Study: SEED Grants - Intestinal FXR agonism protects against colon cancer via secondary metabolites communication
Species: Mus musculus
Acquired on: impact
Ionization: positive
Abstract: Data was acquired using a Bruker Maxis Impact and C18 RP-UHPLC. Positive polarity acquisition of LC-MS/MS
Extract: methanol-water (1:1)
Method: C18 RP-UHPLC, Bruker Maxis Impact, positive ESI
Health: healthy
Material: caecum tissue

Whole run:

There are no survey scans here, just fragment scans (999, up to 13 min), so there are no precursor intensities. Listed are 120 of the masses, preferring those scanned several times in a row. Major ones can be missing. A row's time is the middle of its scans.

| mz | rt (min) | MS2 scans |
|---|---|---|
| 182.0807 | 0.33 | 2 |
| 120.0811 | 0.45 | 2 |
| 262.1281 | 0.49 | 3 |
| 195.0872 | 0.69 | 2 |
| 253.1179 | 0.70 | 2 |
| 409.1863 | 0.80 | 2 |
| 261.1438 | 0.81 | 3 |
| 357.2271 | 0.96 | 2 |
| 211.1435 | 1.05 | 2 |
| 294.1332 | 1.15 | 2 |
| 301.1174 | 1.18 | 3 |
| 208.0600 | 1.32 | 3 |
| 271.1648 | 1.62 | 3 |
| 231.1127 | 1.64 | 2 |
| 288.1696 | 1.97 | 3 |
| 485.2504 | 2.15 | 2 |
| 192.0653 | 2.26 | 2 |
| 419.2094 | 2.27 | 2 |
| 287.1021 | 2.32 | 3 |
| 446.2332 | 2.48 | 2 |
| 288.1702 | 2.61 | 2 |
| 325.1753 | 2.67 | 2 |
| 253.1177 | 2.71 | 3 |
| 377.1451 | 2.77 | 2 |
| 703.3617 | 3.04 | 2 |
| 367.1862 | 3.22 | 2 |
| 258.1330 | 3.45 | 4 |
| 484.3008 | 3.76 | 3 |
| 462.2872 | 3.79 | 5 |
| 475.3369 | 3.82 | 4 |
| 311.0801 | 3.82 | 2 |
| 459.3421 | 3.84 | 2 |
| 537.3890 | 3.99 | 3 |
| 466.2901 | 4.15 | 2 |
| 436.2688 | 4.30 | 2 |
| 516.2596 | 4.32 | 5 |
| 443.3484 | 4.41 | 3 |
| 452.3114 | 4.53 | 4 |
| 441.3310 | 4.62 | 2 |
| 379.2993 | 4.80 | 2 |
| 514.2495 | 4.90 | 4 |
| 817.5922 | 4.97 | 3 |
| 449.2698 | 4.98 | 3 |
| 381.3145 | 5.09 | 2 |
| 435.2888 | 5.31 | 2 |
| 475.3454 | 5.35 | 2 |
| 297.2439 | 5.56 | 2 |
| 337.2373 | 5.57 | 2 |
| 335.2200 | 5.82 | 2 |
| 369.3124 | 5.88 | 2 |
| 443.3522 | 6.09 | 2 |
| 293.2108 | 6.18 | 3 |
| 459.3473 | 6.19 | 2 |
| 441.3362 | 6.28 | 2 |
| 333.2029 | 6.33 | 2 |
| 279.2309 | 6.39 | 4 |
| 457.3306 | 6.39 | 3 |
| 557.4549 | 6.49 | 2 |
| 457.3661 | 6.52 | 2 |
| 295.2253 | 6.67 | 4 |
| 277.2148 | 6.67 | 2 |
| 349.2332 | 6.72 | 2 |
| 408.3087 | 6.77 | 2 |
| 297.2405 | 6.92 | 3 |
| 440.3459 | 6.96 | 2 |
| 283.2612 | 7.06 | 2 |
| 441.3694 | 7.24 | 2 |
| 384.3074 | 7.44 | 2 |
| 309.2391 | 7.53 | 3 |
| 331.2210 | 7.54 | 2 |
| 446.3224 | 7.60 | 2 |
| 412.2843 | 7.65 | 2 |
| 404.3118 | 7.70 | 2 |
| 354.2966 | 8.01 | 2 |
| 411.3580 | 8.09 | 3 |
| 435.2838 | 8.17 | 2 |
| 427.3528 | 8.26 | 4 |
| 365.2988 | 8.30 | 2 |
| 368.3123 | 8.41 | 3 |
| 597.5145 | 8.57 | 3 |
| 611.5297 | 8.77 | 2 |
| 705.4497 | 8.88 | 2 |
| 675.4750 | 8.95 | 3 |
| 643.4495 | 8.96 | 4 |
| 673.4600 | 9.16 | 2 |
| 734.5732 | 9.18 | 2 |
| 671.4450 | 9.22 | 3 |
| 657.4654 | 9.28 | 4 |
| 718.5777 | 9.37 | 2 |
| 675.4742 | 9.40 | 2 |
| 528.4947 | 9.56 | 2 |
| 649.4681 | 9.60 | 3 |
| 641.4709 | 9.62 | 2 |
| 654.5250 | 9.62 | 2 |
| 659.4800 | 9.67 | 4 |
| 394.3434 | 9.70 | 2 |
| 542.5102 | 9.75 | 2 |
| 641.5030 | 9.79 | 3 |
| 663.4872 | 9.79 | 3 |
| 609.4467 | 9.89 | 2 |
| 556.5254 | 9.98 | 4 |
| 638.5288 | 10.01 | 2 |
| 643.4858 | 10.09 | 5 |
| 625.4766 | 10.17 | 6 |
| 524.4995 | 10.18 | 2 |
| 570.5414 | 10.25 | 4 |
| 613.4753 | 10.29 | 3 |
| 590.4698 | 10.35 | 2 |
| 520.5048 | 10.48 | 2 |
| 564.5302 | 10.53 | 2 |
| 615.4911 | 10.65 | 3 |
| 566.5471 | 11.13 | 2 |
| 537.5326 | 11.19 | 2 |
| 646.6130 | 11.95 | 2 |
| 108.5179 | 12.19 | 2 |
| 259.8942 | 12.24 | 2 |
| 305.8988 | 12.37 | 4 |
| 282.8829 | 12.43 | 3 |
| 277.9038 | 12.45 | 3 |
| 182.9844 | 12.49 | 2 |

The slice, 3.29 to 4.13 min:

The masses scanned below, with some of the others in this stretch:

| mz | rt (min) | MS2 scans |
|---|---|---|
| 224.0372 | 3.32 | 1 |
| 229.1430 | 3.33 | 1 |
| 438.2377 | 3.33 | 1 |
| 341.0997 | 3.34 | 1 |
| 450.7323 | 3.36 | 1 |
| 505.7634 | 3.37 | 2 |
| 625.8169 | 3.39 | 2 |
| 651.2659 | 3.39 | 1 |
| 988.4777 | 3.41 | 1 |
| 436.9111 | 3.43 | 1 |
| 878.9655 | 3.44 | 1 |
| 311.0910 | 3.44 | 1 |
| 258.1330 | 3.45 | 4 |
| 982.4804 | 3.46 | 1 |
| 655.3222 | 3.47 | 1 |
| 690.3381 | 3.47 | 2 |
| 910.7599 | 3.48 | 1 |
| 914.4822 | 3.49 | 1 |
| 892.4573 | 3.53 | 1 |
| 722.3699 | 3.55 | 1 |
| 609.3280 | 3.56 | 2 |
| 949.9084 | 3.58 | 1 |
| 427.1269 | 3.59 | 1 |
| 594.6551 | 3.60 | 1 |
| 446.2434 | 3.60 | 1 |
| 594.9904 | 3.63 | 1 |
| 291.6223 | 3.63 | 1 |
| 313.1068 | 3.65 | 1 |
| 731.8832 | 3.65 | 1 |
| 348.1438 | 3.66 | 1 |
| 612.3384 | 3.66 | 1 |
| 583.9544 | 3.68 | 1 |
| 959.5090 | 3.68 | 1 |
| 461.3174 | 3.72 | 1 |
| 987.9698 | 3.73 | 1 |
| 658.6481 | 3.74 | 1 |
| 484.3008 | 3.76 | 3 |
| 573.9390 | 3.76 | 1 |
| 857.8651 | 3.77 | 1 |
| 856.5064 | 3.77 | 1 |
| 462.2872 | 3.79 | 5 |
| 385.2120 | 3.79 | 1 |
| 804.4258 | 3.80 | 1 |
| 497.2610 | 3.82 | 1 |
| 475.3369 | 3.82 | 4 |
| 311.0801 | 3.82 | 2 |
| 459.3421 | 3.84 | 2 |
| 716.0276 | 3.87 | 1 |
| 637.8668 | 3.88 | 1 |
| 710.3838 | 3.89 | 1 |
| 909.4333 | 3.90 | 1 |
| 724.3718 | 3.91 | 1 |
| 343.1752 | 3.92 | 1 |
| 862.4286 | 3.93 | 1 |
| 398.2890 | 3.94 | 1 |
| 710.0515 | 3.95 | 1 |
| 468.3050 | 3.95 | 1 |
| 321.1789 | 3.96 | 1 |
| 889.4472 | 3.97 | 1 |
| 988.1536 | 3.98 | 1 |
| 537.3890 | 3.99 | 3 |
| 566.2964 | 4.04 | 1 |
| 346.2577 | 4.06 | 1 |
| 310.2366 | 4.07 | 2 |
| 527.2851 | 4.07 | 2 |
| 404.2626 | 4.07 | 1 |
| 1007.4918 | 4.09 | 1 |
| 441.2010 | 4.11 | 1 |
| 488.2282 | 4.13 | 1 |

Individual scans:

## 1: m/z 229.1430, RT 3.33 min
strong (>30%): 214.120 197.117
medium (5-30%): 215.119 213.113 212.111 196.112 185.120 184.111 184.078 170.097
Tentative composition C15H18NO+. What was isolated is the M+1 isotope of that ion. (p = 0.62)

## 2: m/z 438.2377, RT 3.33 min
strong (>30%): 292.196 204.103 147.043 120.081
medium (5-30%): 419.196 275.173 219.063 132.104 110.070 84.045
Tentatively Dicoumaroyl Spermidine, O=C(C=Cc1ccc(O)cc1)NCCCCNCCCNC(=O)C=Cc1ccc(O)cc1 (C25H31N3O4, [M+H]+). (p = 0.67).
Annotated peaks:
84.045 C4H6NO+
110.070 C5H8N3+
120.081 C8H10N+
147.043 C9H7O2+
204.103 C12H14NO2+
219.063 C12H11O4+
275.173 C16H23N2O2+
Possible structures for C25H31N3O4 [M+H]+ (probability):
0.67 Dicoumaroyl Spermidine, O=C(C=Cc1ccc(O)cc1)NCCCCNCCCNC(=O)C=Cc1ccc(O)cc1
0.03 O=C1CC(c2ccc(O)cc2)NCCCN(C(=O)C=Cc2ccc(O)cc2)CCCCN1
0.30 not listed

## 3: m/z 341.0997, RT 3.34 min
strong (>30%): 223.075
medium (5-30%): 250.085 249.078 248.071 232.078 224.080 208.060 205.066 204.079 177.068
Tentative composition C19H17O6+. This scan alone may not settle the call. (p = 0.76).
Annotated peaks:
177.068 C14H9+
205.066 C15H9O+
223.075 C15H11O2+

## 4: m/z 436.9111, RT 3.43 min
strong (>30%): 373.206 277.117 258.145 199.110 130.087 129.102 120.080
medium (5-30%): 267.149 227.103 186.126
Formula: undetermined. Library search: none.

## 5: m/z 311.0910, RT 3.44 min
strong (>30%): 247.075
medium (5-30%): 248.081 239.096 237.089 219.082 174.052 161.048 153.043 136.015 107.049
Tentative composition C18H15O5+. (p = 0.80).
Annotated peaks:
107.049 C7H7O+
219.082 C16H11O+ loss of C2H4O4
237.089 C16H13O2+ loss of C2H2O3
247.075 C17H11O2+ loss of CH2O2 + H2O

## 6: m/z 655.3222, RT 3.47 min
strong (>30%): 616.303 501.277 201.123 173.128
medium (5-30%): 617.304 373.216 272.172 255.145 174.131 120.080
Formula: undetermined. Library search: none.

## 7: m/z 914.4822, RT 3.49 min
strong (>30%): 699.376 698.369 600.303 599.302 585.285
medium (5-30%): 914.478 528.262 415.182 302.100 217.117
Tentative composition C40H68N9O15+. (p = 0.62)

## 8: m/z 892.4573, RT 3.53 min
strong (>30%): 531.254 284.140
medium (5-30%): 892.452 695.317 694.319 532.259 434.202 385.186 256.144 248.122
[M+H]+ of C44H61N9O11; probably CC(C)C(N)C(=O)NC(C(=O)NC(Cc1ccc(O)cc1)C(=O)N1CCCC1C(=O)NC(Cc1c[nH]c2ccccc12)C(=O)NC(C(=O)NC(CCC(N)=O)C(=O)O)C(C)O)C(C)C or a near isomer. (p = 0.76) Class: Polypeptides.

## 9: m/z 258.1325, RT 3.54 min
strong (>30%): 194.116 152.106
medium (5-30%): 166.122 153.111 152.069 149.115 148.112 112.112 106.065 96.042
Ion C12H20NO5+, likely [M+H]+ of C12H19NO5; structure open. (p = 0.82).
Annotated peaks:
96.042 C5H6NO+
106.065 C7H8N+
112.112 C7H14N+
148.112 C10H14N+
152.069 C8H10NO2+
152.106 C9H14NO+
166.122 C10H16NO+ loss of C2H4O4
194.116 C11H16NO2+ loss of CH2O2 + H2O

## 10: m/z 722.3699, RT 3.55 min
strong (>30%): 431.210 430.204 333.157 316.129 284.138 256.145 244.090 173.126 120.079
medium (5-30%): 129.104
Ion C33H52N7O11+, likely [M+H]+ of C33H51N7O11; structure open. This scan alone may not settle the call. (p = 0.79).
Annotated peaks:
120.079 C8H10N+
129.104 C6H13N2O+
256.145 C15H18N3O+
284.138 C16H18N3O2+

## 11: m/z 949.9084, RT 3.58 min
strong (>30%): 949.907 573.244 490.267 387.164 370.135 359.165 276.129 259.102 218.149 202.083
Formula: undetermined. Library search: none.

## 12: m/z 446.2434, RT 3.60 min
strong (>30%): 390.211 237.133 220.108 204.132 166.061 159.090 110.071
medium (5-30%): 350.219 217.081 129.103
Candidate ion formulas, none certain: C24H36N3O3S+, score 0.09. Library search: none.

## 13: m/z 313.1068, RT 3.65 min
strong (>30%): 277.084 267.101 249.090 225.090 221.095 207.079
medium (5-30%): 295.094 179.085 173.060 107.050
Losses from the precursor: CH2O2 to 267.101, CH2O2 + H2O to 249.090. Formula: undetermined. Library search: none.

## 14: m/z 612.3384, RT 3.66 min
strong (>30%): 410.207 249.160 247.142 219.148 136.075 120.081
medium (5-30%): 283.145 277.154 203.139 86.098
[M+H]+ of C32H45N5O7; a weak lead is CC(C)CC(NC(=O)C(Cc1ccccc1)NC(=O)CNC(=O)C(CC(C)C)NC(=O)C(N)Cc1ccc(O)cc1)C(=O)O or something close to it. (p = 0.50).
Annotated peaks:
120.081 C8H10N+
136.075 C8H10NO+
203.139 C9H19N2O3+
219.148 C13H19N2O+
277.154 C15H21N2O3+
410.207 C23H28N3O4+
Possible structures for C32H45N5O7 [M+H]+ (probability):
0.15 CC(C)CC(NC(=O)C(Cc1ccccc1)NC(=O)CNC(=O)C(CC(C)C)NC(=O)C(N)Cc1ccc(O)cc1)C(=O)O
0.03 CC(C)CC(NC(=O)C(Cc1ccccc1)NC(=O)CNC(=O)C(C)NC(=O)C(N)Cc1ccc(O)cc1)C(=O)OC(C)C
0.82 not listed

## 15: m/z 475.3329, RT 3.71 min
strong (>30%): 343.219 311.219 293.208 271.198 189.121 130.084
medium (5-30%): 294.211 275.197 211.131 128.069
Candidate ion formulas, none certain: C24H47N2O7+, score 0.35. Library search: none.

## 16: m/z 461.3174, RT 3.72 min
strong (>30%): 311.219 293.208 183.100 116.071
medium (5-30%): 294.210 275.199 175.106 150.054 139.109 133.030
Small ions: 116.071 C5H10NO2+. Formula: undetermined. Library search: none.

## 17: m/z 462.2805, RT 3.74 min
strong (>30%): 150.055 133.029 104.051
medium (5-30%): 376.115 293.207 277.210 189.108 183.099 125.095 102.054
Tentative composition C23H44NO6S+. (p = 0.52).
Annotated peaks:
102.054 C4H8NO2+
104.051 C4H10NS+
125.095 C8H13O+
150.055 C8H8NO2+
183.099 C10H15O3+
293.207 C18H29O3+

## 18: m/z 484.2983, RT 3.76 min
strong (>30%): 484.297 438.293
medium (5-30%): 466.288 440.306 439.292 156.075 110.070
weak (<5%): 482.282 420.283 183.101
Tentative composition C24H42N3O7+. (p = 0.66). Class: Carboxylic acids and derivatives.
Annotated peaks:
110.070 C5H8N3+
156.075 C6H10N3O2+
183.101 C10H15O3+
420.283 C23H38N3O4+ loss of CH2O2 + H2O
438.293 C23H40N3O5+ loss of CH2O2
440.306 C23H42N3O5+ loss of CO2
466.288 C24H40N3O6+ loss of H2O
484.297 C24H42N3O7+ (precursor)

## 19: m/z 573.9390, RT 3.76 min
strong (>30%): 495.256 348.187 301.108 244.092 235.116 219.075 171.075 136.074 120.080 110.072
Formula: undetermined. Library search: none.

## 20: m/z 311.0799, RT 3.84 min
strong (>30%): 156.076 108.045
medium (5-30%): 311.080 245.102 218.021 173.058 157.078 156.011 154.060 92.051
Likely Sulfadimethoxine, COc1cc(NS(=O)(=O)c2ccc(N)cc2)nc(OC)n1 (C12H14N4O4S, [M+H]+). (p = 0.78). Class: Benzene and substituted derivatives.
Annotated peaks:
92.051 C3H10NS+
108.045 C6H6NO+
154.060 C6H8N3O2+ (piece *Nc1cc(OC)nc(OC)n1)
156.011 C6H6NO2S+ (piece *S(=O)(=O)c1ccc(N)cc1)
156.076 C6H10N3O2+ (piece *Nc1cc(OC)nc(OC)n1)
245.102 C12H13N4O2+ loss of H2O2S
311.080 C12H15N4O4S+ (precursor)
Possible structures for C12H14N4O4S [M+H]+ (probability):
0.78 Sulfadimethoxine, COc1cc(NS(=O)(=O)c2ccc(N)cc2)nc(OC)n1
0.09 sulphamoprine, COc1cc(OC)nc(NS(=O)(=O)c2ccc(N)cc2)n1
0.05 Sulfadoxine, COc1ncnc(NS(=O)(=O)c2ccc(N)cc2)c1OC
0.08 not listed

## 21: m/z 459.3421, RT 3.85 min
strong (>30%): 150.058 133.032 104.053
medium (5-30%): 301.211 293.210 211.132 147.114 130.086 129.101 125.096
Ion C24H47N2O6+, likely [M+H]+ of C24H46N2O6; structure open. Much of the strong signal is not assigned to this ion.

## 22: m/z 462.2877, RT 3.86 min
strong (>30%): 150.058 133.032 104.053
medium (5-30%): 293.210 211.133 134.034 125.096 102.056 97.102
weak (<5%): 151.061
Tentative composition C23H44NO6S+. (p = 0.52).
Annotated peaks:
97.102 C7H13+
102.056 C4H8NO2+
104.053 C4H10NS+
125.096 C8H13O+
133.032 C5H9O2S+
150.058 C5H12NO2S+
211.133 C12H19O3+

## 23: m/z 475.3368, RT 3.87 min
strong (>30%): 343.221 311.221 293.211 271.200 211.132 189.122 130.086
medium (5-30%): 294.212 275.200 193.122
Formula: undetermined. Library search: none.

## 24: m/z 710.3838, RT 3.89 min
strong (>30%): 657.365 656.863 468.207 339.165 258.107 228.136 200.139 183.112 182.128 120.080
Candidate ion formulas, none certain: C33H61NO13P+, score 0.21. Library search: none.

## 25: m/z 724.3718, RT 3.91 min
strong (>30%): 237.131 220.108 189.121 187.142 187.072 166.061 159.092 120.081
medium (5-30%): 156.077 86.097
Small ions: 86.097 C5H12N+. Formula: undetermined. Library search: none.

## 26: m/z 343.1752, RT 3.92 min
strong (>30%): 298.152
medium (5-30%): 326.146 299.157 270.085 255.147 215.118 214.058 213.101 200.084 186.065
[M+H]+ of C18H22N4O3; a weak lead is Polonimide C, CC(C)CC1NC(=O)C(CCC(N)=O)n2c1nc1ccccc1c2=O or something close to it. (p = 0.51).
Annotated peaks:
186.065 C10H8N3O+
213.101 C13H13N2O+
214.058 C11H8N3O2+
215.118 C13H15N2O+
270.085 C14H12N3O3+ loss of C4H11N
298.152 C17H20N3O2+ loss of CH3NO
326.146 C18H20N3O3+ loss of NH3
Possible structures for C18H22N4O3 [M+H]+ (probability):
0.41 Polonimide C, CC(C)CC1NC(=O)C(CCC(N)=O)n2c1nc1ccccc1c2=O
0.21 CCC(C)C1NC(=O)C(CCC(N)=O)n2c1nc1ccccc1c2=O
0.38 not listed

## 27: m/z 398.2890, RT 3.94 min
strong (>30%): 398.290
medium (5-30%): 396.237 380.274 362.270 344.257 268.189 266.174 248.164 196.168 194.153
Tentative composition C22H40NO5+. (p = 0.52).
Annotated peaks:
194.153 C12H20NO+
196.168 C12H22NO+
266.174 C15H24NO3+
268.189 C15H26NO3+
344.257 C22H34NO2+ loss of 3 H2O
362.270 C22H36NO3+ loss of 2 H2O
380.274 C22H38NO4+ loss of H2O
398.290 C22H40NO5+ (precursor)

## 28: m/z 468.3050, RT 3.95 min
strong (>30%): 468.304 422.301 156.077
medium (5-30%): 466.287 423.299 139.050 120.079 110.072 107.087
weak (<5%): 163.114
Tentative composition C24H42N3O6+. (p = 0.52).
Annotated peaks:
110.072 C5H8N3+
120.079 C8H10N+
139.050 C6H7N2O2+
156.077 C6H10N3O2+
422.301 C23H40N3O4+ loss of CH2O2
468.304 C24H42N3O6+ (precursor)

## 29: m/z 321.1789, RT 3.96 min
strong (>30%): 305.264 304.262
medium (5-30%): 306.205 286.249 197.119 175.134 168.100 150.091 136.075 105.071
Tentative composition C17H25N2O4+. This scan alone may not settle the call. Much of the strong signal is not assigned to this ion.

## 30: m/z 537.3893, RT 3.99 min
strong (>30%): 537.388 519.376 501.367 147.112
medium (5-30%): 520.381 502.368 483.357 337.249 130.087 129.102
Ion C30H53N2O6+, likely [M+H]+ of C30H52N2O6; structure open. (p = 0.98). Class: Steroids and steroid derivatives.
Annotated peaks:
129.102 C6H13N2O+
130.087 C6H12NO2+
147.112 C6H15N2O2+
337.249 C19H33N2O3+
483.357 C30H47N2O3+ loss of 3 H2O
501.367 C30H49N2O4+ loss of 2 H2O
519.376 C30H51N2O5+ loss of H2O
537.388 C30H53N2O6+ (precursor)

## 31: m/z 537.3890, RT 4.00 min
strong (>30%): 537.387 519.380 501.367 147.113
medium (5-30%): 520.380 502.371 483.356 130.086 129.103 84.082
Ion C30H53N2O6+, likely [M+H]+ of C30H52N2O6; structure open. (p = 0.95). Class: Steroids and steroid derivatives.
Annotated peaks:
84.082 C5H10N+
129.103 C6H13N2O+
130.086 C6H12NO2+
147.113 C6H15N2O2+
483.356 C30H47N2O3+ loss of 3 H2O
501.367 C30H49N2O4+ loss of 2 H2O
519.380 C30H51N2O5+ loss of H2O
537.387 C30H53N2O6+ (precursor)

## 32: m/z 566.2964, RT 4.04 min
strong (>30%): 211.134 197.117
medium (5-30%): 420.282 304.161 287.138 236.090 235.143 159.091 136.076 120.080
Ion C30H40N5O6+, likely [M+H]+ of C30H39N5O6; structure open. This scan alone may not settle the call. (p = 0.73).
Annotated peaks:
120.080 C8H10N+
136.076 C8H10NO+
159.091 C10H11N2+
197.117 C11H17O3+
235.143 C13H19N2O2+
287.138 C16H19N2O3+
304.161 C11H22N5O5+
Possible structures for C30H39N5O6 [M+H]+ (probability):
0.14 CC(C)C(N)C(=O)NC(Cc1ccc(O)cc1)C(=O)NC(Cc1c[nH]c2ccccc12)C(=O)NC(C(=O)O)C(C)C (in silico)
0.86 not listed

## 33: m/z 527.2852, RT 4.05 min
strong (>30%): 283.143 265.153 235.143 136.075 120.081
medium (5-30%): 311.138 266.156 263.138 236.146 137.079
Ion C28H39N4O6+, likely [M+H]+ of C28H38N4O6; structure open. (p = 1.00). Class: Polypeptides.
Annotated peaks:
120.081 C8H10N+
136.075 C8H10NO+
235.143 C13H19N2O2+
263.138 C14H19N2O3+
265.153 C14H21N2O3+
283.143 C17H19N2O2+
311.138 C18H19N2O3+
Possible structures for C28H38N4O6 [M+H]+ (probability):
0.19 CC(C)C(N)C(=O)NC(Cc1ccc(O)cc1)C(=O)NC(Cc1ccccc1)C(=O)NC(C(=O)O)C(C)C (in silico)
0.81 not listed

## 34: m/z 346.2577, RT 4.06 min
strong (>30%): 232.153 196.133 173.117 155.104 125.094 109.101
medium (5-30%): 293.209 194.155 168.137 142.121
Tentative composition C18H36NO5+. (p = 0.79).
Annotated peaks:
109.101 C8H13+
125.094 C8H13O+
155.104 C9H15O2+
168.137 C10H18NO+
173.117 C9H17O3+
232.153 C11H22NO4+
293.209 C18H29O3+ loss of 2 H2O + NH3

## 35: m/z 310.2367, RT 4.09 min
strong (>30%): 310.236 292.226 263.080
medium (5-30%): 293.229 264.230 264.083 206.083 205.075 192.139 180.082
Ion C18H32NO3+, likely [M+H]+ of C18H31NO3; structure open. This scan alone may not settle the call. (p = 0.71).
Annotated peaks:
192.139 C12H18NO+
264.230 C17H30NO+ loss of CH2O2
292.226 C18H30NO2+ loss of H2O
310.236 C18H32NO3+ (precursor)

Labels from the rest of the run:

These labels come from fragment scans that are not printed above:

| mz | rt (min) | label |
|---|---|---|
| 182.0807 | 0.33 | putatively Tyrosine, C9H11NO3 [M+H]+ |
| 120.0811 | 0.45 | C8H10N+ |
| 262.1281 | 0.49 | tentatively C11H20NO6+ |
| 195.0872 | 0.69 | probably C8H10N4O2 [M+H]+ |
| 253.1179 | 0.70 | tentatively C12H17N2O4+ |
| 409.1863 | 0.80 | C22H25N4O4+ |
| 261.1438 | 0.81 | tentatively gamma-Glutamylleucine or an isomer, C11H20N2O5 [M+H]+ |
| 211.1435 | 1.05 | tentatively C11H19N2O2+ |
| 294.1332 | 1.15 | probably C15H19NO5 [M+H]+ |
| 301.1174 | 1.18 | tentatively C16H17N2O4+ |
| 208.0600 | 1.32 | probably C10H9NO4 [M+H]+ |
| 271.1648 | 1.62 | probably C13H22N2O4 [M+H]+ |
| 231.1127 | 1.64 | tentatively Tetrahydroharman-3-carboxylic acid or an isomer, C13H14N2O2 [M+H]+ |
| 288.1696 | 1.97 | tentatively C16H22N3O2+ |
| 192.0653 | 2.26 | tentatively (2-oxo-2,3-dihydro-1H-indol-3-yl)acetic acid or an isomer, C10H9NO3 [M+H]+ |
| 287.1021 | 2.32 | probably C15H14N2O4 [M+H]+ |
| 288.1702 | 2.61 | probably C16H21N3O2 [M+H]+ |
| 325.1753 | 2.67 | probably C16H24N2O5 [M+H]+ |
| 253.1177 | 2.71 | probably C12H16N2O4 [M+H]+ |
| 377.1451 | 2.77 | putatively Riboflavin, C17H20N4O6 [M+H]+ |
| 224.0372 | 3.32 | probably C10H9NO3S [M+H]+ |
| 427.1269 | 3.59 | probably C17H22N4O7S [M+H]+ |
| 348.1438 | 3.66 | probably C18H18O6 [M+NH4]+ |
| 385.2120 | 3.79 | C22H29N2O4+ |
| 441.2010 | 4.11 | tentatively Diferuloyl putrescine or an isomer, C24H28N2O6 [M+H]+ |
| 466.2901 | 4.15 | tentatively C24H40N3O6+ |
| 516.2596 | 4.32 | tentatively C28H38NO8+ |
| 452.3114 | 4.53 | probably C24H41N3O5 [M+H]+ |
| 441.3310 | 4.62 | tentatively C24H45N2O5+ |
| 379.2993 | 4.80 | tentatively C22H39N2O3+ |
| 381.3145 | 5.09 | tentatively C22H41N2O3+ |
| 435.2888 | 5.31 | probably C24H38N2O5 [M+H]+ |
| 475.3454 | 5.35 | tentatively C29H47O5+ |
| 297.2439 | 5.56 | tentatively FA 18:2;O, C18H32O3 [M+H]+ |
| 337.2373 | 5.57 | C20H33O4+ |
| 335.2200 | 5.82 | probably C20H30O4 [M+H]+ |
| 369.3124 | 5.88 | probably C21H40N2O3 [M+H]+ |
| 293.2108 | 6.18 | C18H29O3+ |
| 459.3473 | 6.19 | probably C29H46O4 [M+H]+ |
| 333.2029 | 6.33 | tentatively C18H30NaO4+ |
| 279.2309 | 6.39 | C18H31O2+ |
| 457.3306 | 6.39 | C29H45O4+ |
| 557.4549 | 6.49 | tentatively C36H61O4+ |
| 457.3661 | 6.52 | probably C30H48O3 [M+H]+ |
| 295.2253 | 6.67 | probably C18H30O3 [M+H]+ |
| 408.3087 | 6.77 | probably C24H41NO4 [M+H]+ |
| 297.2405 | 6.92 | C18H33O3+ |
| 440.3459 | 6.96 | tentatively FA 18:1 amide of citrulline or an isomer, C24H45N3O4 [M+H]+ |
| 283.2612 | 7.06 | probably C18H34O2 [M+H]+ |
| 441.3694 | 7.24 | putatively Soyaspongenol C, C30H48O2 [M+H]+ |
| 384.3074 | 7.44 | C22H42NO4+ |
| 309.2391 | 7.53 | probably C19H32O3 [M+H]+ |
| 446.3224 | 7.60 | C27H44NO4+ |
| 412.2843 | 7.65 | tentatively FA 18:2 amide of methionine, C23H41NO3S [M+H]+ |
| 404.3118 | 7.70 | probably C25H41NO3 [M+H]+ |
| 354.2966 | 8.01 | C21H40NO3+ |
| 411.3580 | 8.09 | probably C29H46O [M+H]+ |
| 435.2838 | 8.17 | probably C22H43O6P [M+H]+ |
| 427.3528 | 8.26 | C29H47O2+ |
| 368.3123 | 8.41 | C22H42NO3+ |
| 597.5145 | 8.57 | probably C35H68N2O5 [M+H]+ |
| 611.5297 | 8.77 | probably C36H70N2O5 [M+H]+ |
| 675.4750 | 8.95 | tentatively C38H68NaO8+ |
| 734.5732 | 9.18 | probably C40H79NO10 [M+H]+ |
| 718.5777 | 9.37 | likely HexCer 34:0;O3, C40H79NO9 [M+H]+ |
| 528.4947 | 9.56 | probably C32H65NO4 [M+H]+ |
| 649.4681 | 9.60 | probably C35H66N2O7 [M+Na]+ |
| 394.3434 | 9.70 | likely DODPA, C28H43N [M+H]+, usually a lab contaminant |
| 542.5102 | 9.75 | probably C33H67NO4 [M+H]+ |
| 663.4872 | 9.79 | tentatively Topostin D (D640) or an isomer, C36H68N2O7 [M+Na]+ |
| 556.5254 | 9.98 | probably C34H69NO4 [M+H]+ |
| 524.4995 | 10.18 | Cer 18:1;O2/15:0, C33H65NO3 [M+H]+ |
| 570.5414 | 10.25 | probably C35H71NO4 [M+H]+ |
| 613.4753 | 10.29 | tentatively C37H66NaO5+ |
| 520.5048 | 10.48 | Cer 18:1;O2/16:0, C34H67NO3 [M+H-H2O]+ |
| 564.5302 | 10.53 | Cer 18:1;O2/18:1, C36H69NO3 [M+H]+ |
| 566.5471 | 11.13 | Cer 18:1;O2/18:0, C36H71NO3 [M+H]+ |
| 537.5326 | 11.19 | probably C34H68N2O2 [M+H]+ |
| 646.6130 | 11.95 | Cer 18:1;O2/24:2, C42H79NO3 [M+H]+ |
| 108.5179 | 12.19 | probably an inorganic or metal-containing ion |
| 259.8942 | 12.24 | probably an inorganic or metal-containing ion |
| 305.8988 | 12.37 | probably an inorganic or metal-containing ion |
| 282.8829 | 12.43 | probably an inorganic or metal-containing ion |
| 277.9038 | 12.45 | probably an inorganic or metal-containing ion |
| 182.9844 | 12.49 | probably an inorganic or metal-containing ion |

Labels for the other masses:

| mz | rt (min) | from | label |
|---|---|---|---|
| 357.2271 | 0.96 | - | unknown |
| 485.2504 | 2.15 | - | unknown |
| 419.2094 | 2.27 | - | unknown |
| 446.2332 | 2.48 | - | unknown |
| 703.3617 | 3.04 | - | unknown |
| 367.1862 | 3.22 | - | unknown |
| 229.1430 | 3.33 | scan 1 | perhaps an isotope peak of C15H18NO+ |
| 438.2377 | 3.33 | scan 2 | tentatively Dicoumaroyl Spermidine, C25H31N3O4 [M+H]+ |
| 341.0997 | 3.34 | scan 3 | tentatively C19H17O6+ |
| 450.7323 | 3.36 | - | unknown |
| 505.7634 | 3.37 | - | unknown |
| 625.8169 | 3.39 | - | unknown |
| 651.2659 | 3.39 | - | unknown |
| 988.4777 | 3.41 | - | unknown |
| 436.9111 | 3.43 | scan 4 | unknown |
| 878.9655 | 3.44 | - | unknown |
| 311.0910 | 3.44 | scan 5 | tentatively C18H15O5+ |
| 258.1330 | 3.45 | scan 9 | probably C12H19NO5 [M+H]+ |
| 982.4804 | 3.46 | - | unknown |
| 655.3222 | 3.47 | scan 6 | unknown |
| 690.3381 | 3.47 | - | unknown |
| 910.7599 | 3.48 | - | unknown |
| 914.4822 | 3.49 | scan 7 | tentatively C40H68N9O15+ |
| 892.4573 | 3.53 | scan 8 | likely CC(C)C(N)C(=O)NC(C(=O)NC(Cc1ccc(O)cc1)C(=O)N1CCCC1C(=O)NC(Cc1c[nH]c2ccccc12)C(=O)NC(C(=O)NC(CCC(N)=O)C(=O)O)C(C)O)C(C)C or an isomer, C44H61N9O11 [M+H]+ |
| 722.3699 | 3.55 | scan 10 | probably C33H51N7O11 [M+H]+ |
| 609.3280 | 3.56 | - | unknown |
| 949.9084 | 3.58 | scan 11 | unknown |
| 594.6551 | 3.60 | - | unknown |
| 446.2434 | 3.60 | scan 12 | unknown |
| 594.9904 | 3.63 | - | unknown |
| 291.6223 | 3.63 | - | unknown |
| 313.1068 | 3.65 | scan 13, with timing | probably [M+H-H2O]+ of the molecule that gives 348.1438 (C18H18O6) |
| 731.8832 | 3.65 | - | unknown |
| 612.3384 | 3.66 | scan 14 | tentatively CC(C)CC(NC(=O)C(Cc1ccccc1)NC(=O)CNC(=O)C(CC(C)C)NC(=O)C(N)Cc1ccc(O)cc1)C(=O)O or an isomer, C32H45N5O7 [M+H]+ |
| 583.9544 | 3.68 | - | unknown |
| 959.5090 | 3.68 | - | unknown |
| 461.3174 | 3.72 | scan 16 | unknown |
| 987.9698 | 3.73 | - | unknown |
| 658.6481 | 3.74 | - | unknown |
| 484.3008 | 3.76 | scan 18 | tentatively C24H42N3O7+ |
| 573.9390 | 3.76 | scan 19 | unknown |
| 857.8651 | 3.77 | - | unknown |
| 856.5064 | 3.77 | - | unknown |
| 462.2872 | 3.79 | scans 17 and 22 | tentatively C23H44NO6S+ |
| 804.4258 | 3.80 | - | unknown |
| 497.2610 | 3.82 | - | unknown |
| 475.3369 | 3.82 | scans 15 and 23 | unknown |
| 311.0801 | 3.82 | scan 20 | likely Sulfadimethoxine, C12H14N4O4S [M+H]+, often an added standard |
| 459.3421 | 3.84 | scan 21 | probably C24H46N2O6 [M+H]+ (the spectrum may be mixed) |
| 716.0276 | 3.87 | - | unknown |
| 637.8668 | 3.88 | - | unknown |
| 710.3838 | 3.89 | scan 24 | unknown |
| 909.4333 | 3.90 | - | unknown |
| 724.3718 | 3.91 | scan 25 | unknown |
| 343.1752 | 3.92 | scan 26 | tentatively Polonimide C or an isomer, C18H22N4O3 [M+H]+ |
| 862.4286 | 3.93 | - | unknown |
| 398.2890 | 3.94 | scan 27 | tentatively C22H40NO5+ |
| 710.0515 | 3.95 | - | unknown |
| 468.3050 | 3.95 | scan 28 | tentatively C24H42N3O6+ |
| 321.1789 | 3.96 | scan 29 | tentatively C17H25N2O4+ (the spectrum may be mixed) |
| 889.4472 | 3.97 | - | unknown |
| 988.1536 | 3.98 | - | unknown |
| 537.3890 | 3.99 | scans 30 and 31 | probably C30H52N2O6 [M+H]+ |
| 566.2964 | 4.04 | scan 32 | probably C30H39N5O6 [M+H]+ |
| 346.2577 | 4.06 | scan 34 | tentatively C18H36NO5+ |
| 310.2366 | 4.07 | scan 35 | probably C18H31NO3 [M+H]+ |
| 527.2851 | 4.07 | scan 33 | probably C28H38N4O6 [M+H]+ |
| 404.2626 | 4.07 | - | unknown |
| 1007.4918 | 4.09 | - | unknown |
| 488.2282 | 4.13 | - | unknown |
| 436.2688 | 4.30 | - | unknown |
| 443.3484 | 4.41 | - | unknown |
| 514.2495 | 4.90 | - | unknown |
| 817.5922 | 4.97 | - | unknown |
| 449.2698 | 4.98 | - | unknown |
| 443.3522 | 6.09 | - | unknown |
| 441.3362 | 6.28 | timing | probably [M+H-H2O]+ of the molecule that gives 459.3473 (C29H46O4) |
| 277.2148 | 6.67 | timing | probably [M+H-H2O]+ of the molecule that gives 295.2253 (C18H30O3) |
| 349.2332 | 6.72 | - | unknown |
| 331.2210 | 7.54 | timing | probably [M+Na]+ of the molecule that gives 309.2391 (C19H32O3) |
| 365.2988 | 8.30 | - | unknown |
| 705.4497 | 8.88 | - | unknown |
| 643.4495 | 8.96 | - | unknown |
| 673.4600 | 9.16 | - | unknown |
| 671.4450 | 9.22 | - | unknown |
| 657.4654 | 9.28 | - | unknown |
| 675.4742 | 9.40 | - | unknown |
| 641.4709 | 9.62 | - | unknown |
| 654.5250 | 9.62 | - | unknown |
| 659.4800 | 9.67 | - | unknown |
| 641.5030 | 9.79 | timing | probably [M+H]+ of the molecule that gives 663.4872 (tentatively Topostin D (D640) or an isomer) |
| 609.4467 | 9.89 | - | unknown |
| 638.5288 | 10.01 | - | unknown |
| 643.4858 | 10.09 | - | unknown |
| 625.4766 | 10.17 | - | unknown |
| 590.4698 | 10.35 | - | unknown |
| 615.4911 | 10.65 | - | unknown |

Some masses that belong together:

- At 3.66 min, 2 masses probably come from one molecule, C18H18O6: 348.1438 [M+NH4]+ and 313.1068 [M+H-H2O]+.
- At 6.19 min, 2 masses probably come from one molecule, C29H46O4: 459.3473 [M+H]+ and 441.3362 [M+H-H2O]+.
- At 6.67 min, 2 masses probably come from one molecule, C18H30O3: 295.2253 [M+H]+ and 277.2148 [M+H-H2O]+.
- At 7.53 min, 2 masses probably come from one molecule, C19H32O3: 309.2391 [M+H]+ and 331.2210 [M+Na]+.
- At 9.79 min, 2 masses probably come from one molecule, tentatively Topostin D (D640) or an isomer (C36H68N2O7): 663.4872 [M+Na]+ and 641.5030 [M+H]+.